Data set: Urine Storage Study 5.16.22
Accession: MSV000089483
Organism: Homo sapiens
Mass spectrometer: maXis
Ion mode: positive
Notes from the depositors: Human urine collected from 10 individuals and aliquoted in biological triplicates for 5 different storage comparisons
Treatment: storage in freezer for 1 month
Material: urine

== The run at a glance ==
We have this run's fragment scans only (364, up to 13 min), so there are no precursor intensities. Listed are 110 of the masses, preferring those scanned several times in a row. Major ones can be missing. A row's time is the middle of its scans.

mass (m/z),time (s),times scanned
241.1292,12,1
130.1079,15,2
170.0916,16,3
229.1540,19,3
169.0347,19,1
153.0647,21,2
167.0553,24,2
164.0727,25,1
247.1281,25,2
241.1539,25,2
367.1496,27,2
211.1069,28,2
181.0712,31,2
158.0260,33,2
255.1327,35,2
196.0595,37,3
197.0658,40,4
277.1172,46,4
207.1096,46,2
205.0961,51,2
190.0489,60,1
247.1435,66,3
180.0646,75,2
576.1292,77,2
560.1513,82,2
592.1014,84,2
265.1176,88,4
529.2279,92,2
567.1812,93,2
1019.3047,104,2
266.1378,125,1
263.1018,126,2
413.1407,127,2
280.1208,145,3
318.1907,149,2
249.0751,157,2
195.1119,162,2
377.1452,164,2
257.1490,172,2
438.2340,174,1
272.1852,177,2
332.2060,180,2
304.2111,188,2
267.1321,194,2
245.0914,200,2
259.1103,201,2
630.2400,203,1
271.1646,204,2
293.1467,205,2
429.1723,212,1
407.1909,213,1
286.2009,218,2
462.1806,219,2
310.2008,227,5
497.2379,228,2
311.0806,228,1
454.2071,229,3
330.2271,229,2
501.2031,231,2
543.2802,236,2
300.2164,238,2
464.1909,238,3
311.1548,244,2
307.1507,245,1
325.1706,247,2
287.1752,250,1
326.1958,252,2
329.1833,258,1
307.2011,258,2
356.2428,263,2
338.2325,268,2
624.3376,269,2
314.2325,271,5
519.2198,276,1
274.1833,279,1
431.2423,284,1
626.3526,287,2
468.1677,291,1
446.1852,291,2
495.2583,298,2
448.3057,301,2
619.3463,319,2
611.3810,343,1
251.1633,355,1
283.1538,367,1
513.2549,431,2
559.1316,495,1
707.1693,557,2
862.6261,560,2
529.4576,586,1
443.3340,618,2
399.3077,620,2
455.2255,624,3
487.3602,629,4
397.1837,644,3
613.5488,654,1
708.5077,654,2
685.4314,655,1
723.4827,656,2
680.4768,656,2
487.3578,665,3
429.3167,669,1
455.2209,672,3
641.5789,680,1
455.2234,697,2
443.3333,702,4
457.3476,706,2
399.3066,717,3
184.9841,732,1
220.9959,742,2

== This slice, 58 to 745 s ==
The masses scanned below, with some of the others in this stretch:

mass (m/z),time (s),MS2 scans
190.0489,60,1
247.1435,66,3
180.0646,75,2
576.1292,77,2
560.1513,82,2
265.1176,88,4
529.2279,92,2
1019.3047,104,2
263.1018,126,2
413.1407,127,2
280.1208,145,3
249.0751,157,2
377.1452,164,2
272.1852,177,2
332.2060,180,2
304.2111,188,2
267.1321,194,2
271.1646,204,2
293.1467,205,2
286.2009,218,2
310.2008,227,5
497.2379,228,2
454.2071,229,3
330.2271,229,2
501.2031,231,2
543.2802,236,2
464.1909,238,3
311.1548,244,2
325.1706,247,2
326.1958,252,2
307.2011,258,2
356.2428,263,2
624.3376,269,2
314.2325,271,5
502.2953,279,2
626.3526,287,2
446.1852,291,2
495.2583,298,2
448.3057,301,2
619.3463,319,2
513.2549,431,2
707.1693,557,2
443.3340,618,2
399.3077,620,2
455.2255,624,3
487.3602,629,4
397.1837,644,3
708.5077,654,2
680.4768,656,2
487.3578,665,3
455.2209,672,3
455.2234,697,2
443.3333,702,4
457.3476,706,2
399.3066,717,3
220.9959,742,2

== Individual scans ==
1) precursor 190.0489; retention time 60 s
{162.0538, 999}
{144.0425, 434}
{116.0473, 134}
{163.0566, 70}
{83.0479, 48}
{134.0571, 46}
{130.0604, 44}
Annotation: Likely Kynurenic acid, O=C(O)c1cc(=O)c2ccccc2[nH]1 (C10H7NO3, [M+H]+). Class: Quinolines and derivatives.
Structure candidates for C10H7NO3 [M+H]+, most likely first:
Kynurenic acid, O=C(O)c1cc(=O)c2ccccc2[nH]1 (0.79)
8-hydroxy-2-quinolinecarboxylic acid, O=C(O)c1ccc2cccc(O)c2n1 (0.05)
something else (0.16)
Fragment ions:
144.0425 C9H6NO+ (loss of CH2O2)
162.0538 C9H8NO2+ (loss of CO)

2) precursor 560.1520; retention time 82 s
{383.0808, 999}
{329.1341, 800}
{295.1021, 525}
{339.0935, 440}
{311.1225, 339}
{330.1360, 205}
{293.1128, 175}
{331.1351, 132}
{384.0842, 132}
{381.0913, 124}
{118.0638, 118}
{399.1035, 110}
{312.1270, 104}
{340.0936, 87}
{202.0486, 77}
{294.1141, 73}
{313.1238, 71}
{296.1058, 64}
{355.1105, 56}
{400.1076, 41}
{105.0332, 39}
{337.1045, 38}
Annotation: Fragments with one fitting formula: 118.0638 C8H8N+. Ranked ion formulas (unconfirmed): C28H27NNaO10+, score 0.16. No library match.

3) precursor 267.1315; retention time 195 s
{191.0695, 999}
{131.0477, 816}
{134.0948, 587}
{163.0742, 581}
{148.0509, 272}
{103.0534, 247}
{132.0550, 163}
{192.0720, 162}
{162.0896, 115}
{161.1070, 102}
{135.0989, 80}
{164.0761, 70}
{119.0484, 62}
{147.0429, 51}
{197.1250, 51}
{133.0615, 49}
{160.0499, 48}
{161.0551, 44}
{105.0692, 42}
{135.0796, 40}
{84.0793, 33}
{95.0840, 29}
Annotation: Fragments with one fitting formula: 134.0948 C9H12N+, 103.0534 C8H7+. No formula scored well. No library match.

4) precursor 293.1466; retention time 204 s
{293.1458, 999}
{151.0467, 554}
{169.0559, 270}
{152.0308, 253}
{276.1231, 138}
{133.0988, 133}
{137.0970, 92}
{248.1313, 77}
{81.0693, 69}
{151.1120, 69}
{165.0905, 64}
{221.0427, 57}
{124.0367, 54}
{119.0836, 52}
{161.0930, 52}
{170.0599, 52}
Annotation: Likely formula C13H22N2O4 ([M+Na]+, ion C13H22N2NaO4+). Class: Carboxylic acids and derivatives. A better scan would help confirm this.
Fragment ions:
81.0693 C6H9+
119.0836 C9H11+
124.0367 C4H7NNaO2+
151.0467 C5H8N2NaO2+
152.0308 C5H7NNaO3+
161.0930 C9H14NaO+
165.0905 C10H13O2+
293.1458 C13H22N2NaO4+ precursor

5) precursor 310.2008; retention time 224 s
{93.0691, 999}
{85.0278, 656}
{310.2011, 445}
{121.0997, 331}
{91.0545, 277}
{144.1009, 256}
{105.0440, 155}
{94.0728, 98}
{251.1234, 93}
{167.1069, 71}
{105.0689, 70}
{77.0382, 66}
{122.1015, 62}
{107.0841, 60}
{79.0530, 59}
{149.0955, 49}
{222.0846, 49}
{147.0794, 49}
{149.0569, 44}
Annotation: Tentatively the lipid CAR 10:3 (C17H27NO4, [M+H]+).
Fragment ions:
77.0382 C6H5+
79.0530 C6H7+
85.0278 C4H5O2+
91.0545 C7H7+
93.0691 C7H9+
105.0689 C8H9+
107.0841 C8H11+
121.0997 C9H13+
144.1009 C7H14NO2+
147.0794 C10H11O+
149.0955 C10H13O+
310.2011 C17H28NO4+ precursor

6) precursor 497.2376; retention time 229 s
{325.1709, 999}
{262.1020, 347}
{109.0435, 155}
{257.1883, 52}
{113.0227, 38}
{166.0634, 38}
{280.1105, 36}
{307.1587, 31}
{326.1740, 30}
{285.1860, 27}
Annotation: Composition C25H37O10+; not identified further. A better scan would help confirm this. Much of the strong signal is not assigned to this ion.

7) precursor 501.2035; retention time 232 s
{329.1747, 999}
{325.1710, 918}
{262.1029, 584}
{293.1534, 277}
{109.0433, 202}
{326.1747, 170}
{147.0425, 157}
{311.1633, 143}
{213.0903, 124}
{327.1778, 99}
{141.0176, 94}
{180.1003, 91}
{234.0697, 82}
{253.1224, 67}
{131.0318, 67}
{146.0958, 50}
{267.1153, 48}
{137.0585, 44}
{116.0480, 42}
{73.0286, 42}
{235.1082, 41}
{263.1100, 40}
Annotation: Likely formula C26H29FN2O7 ([M+H]+, ion C26H30FN2O7+). A better scan would help confirm this.
Fragment ions:
73.0286 C3H5O2+
109.0433 C7H6F+
116.0480 C8H6N+
137.0585 C8H9O2+
147.0425 C9H7O2+
180.1003 C10H14NO2+
234.0697 C16H9FN+
235.1082 C9H16FN2O4+
253.1224 C14H18FO3+
263.1100 C11H19O7+
293.1534 C17H22FO3+

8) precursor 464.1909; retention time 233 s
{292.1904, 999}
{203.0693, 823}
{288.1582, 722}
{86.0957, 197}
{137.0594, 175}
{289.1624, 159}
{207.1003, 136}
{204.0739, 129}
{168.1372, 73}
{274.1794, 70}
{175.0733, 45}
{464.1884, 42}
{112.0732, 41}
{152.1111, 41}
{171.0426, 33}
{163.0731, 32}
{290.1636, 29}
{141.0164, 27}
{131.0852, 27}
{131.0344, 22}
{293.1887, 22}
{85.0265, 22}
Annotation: Likely formula C23H29NO9 ([M+H]+, ion C23H30NO9+). Class: Organooxygen compounds.
Structure candidates for C23H29NO9 [M+H]+, most likely first:
COc1cc(C=CC=CC(=O)N2CCCCC2)ccc1OC1OC(C(=O)O)C(O)C(O)C1O (in silico) (0.22)
something else (0.78)
Fragment ions:
86.0957 C5H12N+
137.0594 C8H9O2+
168.1372 C10H18NO+
175.0733 C11H11O2+
203.0693 C12H11O3+
207.1003 C12H15O3+
274.1794 C17H24NO2+
288.1582 C17H22NO3+
464.1884 C23H30NO9+ precursor

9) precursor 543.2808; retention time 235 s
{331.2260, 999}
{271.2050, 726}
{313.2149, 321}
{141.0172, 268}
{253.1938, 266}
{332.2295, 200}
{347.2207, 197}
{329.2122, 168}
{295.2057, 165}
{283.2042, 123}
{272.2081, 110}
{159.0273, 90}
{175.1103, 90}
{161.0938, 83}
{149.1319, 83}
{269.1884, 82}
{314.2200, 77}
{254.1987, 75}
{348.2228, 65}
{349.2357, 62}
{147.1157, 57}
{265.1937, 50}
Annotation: Tentative composition C27H43O11+. A better scan would help confirm this.

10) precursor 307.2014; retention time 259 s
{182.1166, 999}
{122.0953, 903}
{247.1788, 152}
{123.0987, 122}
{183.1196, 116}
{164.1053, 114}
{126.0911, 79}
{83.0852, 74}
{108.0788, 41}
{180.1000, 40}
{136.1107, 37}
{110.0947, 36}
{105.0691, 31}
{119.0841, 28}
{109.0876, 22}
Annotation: Tentative composition C17H27N2O3+.
Fragment ions:
83.0852 C6H11+
122.0953 C8H12N+
126.0911 C7H12NO+
164.1053 C10H14NO+
180.1000 C10H14NO2+
182.1166 C10H16NO2+
247.1788 C15H23N2O+ (loss of C2H4O2)

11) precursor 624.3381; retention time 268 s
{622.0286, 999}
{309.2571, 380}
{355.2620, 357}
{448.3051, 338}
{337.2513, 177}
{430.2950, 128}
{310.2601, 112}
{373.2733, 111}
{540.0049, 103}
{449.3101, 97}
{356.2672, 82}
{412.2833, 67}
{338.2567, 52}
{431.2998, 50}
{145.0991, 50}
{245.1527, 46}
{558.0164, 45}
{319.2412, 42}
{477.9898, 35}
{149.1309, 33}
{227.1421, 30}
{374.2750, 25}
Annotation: Tentative composition C32H50NO11+.

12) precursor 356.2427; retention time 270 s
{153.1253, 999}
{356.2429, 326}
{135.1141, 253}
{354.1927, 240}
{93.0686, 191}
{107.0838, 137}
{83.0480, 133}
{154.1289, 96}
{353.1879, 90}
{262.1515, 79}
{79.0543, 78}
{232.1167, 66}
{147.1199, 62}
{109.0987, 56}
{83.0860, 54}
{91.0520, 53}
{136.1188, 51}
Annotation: Tentative composition C19H34NO5+. A better scan would help confirm this.
Fragment ions:
79.0543 C6H7+
83.0480 C5H7O+
93.0686 C7H9+
107.0838 C8H11+
153.1253 C10H17O+
232.1167 C10H18NO5+
356.2429 C19H34NO5+ precursor

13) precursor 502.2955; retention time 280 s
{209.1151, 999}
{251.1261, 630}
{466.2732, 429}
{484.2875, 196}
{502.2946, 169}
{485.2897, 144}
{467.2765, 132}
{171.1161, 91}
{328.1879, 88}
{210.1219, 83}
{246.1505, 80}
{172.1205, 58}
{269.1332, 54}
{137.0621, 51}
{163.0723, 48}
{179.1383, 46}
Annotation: Mass differences fit 2 H2O to 466.2732. Fragments with one fitting formula: 171.1161 C13H15+. No formula scored well. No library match.

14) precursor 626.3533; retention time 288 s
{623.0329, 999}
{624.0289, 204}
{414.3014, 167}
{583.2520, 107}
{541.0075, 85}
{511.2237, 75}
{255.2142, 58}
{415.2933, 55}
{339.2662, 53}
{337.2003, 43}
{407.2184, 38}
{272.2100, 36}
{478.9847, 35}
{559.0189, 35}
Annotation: Composition C32H52NO11+; not identified further. Much of the strong signal is not assigned to this ion.

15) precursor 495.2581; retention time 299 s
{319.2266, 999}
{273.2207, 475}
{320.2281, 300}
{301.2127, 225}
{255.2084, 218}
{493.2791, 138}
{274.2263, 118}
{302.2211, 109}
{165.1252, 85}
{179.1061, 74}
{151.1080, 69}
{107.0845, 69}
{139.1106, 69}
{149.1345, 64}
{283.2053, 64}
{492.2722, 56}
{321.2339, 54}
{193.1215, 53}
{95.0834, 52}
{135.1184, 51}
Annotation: Tentative composition C26H39O9+. Another ion of the same compound would help confirm this.

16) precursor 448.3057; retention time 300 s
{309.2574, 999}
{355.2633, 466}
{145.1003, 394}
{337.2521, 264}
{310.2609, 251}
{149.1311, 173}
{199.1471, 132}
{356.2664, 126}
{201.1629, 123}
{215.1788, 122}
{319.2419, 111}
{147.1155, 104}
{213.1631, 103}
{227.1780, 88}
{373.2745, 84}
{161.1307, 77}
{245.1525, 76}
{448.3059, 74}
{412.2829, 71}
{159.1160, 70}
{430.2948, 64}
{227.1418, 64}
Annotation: Composition C26H42NO5+; not identified further.

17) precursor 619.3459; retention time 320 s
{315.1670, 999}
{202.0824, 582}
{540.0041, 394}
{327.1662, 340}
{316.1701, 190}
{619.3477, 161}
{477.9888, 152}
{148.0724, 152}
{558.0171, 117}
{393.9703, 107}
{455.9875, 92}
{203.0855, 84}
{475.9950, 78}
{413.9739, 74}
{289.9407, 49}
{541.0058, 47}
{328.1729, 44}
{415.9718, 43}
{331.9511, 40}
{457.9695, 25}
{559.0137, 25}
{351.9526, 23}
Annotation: Likely Stercobilinogen, CCC1C(=O)NC(Cc2[nH]c(Cc3[nH]c(CC4NC(=O)C(C)C4CC)c(C)c3CCC(=O)O)c(CCC(=O)O)c2C)C1C (C33H48N4O6, [M+Na]+).
Structure candidates for C33H48N4O6 [M+Na]+, most likely first:
Stercobilinogen, CCC1C(=O)NC(Cc2[nH]c(Cc3[nH]c(CC4NC(=O)C(C)C4CC)c(C)c3CCC(=O)O)c(CCC(=O)O)c2C)C1C (0.70)
something else (0.30)
Fragment ions:
148.0724 C7H11NNaO+
202.0824 C10H13NNaO2+
328.1729 C16H26NO6+
619.3477 C33H48N4NaO6+ precursor

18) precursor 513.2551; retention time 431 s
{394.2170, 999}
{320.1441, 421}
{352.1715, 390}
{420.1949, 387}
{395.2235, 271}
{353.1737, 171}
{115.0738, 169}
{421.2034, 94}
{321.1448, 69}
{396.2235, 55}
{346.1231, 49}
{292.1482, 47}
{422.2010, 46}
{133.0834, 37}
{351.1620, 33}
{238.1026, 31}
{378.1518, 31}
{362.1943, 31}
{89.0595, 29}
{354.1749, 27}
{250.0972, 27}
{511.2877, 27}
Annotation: Likely formula C32H33FN2O3 ([M+H]+, ion C32H34FN2O3+).

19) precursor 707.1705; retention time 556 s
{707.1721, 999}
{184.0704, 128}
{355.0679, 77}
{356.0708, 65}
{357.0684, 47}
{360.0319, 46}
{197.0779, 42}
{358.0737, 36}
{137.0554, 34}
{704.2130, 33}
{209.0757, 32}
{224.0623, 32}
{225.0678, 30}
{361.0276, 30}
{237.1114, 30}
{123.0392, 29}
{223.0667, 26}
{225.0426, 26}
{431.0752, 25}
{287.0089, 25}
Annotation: Likely siloxane background ion. A better scan would help confirm this.

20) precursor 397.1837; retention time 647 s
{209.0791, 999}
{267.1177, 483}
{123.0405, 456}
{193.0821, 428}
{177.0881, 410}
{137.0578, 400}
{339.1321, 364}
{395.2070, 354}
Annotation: Likely formula C18H30O8 ([M+Na]+, ion C18H30NaO8+). A better scan would help confirm this.
Fragment ions:
123.0405 C5H8NaO2+
137.0578 C8H9O2+
177.0881 C9H14NaO2+
193.0821 C9H14NaO3+
209.0791 C11H13O4+
267.1177 C12H20NaO5+

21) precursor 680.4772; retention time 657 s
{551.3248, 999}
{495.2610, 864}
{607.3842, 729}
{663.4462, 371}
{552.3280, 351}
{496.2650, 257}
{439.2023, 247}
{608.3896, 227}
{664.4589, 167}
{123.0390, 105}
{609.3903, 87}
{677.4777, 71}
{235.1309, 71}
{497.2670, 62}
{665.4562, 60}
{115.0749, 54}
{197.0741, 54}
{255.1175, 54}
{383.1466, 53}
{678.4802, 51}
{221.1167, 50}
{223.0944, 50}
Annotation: Likely Tris(2,4-di-tert-butylphenyl)phosphate, CC(C)(C)c1ccc(OP(=O)(Oc2ccc(C(C)(C)C)cc2C(C)(C)C)Oc2ccc(C(C)(C)C)cc2C(C)(C)C)c(C(C)(C)C)c1 (C42H63O4P, [M+NH4]+). Class: Organic phosphoric acids and derivatives.
Structure candidates for C42H63O4P [M+NH4]+, most likely first:
Tris(2,4-di-tert-butylphenyl)phosphate, CC(C)(C)c1ccc(OP(=O)(Oc2ccc(C(C)(C)C)cc2C(C)(C)C)Oc2ccc(C(C)(C)C)cc2C(C)(C)C)c(C(C)(C)C)c1 (0.74)
something else (0.26)
Fragment ions:
495.2610 C30H40O4P+
551.3248 C34H48O4P+
607.3842 C38H56O4P+ (loss of C4H11N)
663.4462 C42H64O4P+ (loss of NH3)
664.4589 C42H65O4P+•

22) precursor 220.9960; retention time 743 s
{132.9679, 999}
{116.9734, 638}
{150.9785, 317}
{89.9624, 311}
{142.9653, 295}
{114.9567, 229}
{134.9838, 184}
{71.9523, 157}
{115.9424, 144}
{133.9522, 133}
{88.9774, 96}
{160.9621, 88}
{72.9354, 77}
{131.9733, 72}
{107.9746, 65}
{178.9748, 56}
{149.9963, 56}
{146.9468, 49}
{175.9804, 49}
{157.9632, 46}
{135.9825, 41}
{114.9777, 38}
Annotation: Likely inorganic or metal-containing ion.

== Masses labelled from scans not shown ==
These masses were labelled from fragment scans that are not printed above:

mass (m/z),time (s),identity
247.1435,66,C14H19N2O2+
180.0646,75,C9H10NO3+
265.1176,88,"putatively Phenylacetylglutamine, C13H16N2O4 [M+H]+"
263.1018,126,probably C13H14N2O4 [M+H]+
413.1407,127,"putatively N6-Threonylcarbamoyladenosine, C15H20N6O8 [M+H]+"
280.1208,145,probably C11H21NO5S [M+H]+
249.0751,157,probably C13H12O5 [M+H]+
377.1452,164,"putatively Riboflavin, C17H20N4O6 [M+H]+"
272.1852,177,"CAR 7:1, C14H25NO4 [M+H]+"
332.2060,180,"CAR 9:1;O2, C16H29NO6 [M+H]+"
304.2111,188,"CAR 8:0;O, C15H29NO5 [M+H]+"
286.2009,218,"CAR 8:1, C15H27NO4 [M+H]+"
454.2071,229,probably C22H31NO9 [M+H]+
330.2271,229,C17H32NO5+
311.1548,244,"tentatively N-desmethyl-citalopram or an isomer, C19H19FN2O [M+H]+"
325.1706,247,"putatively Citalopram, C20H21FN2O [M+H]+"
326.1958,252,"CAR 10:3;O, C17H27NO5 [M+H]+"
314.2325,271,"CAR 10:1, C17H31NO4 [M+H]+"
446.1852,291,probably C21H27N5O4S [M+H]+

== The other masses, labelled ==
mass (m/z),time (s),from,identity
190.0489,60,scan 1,"likely Kynurenic acid, C10H7NO3 [M+H]+"
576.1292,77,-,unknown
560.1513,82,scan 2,unknown
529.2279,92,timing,probably [2M+H]+ of the molecule that gives 265.1176 (putatively Phenylacetylglutamine)
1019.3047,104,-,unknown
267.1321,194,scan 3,unknown
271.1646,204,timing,probably [M+H]+ of the molecule that gives 293.1467 (C13H22N2O4)
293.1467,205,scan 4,probably C13H22N2O4 [M+Na]+
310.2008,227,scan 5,"tentatively CAR 10:3, C17H27NO4 [M+H]+"
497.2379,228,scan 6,probably C25H37O10+ (the spectrum may be mixed)
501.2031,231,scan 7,probably C26H29FN2O7 [M+H]+
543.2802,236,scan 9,tentatively C27H43O11+
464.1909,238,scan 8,probably C23H29NO9 [M+H]+
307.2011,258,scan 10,tentatively C17H27N2O3+
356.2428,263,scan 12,tentatively C19H34NO5+
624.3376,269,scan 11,tentatively C32H50NO11+
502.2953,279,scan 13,unknown
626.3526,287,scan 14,probably C32H52NO11+ (the spectrum may be mixed)
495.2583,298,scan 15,tentatively C26H39O9+
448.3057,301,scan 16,probably C26H42NO5+
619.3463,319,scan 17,"likely Stercobilinogen, C33H48N4O6 [M+Na]+"
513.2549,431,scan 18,probably C32H33FN2O3 [M+H]+
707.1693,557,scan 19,probably a siloxane background ion
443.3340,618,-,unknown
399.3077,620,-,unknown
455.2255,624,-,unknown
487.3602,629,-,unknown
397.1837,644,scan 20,probably C18H30O8 [M+Na]+
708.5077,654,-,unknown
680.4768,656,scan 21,"likely Tris(2,4-di-tert-butylphenyl)phosphate, C42H63O4P [M+NH4]+, usually a lab contaminant"
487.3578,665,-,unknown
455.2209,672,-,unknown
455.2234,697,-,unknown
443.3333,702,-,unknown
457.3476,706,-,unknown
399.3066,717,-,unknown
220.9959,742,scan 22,probably an inorganic or metal-containing ion

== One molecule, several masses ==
- At 88 s, 2 masses probably come from one molecule, putatively Phenylacetylglutamine (C13H16N2O4): 265.1176 [M+H]+ and 529.2279 [2M+H]+.
- At 205 s, 2 masses probably come from one molecule, C13H22N2O4: 293.1467 [M+Na]+ and 271.1646 [M+H]+.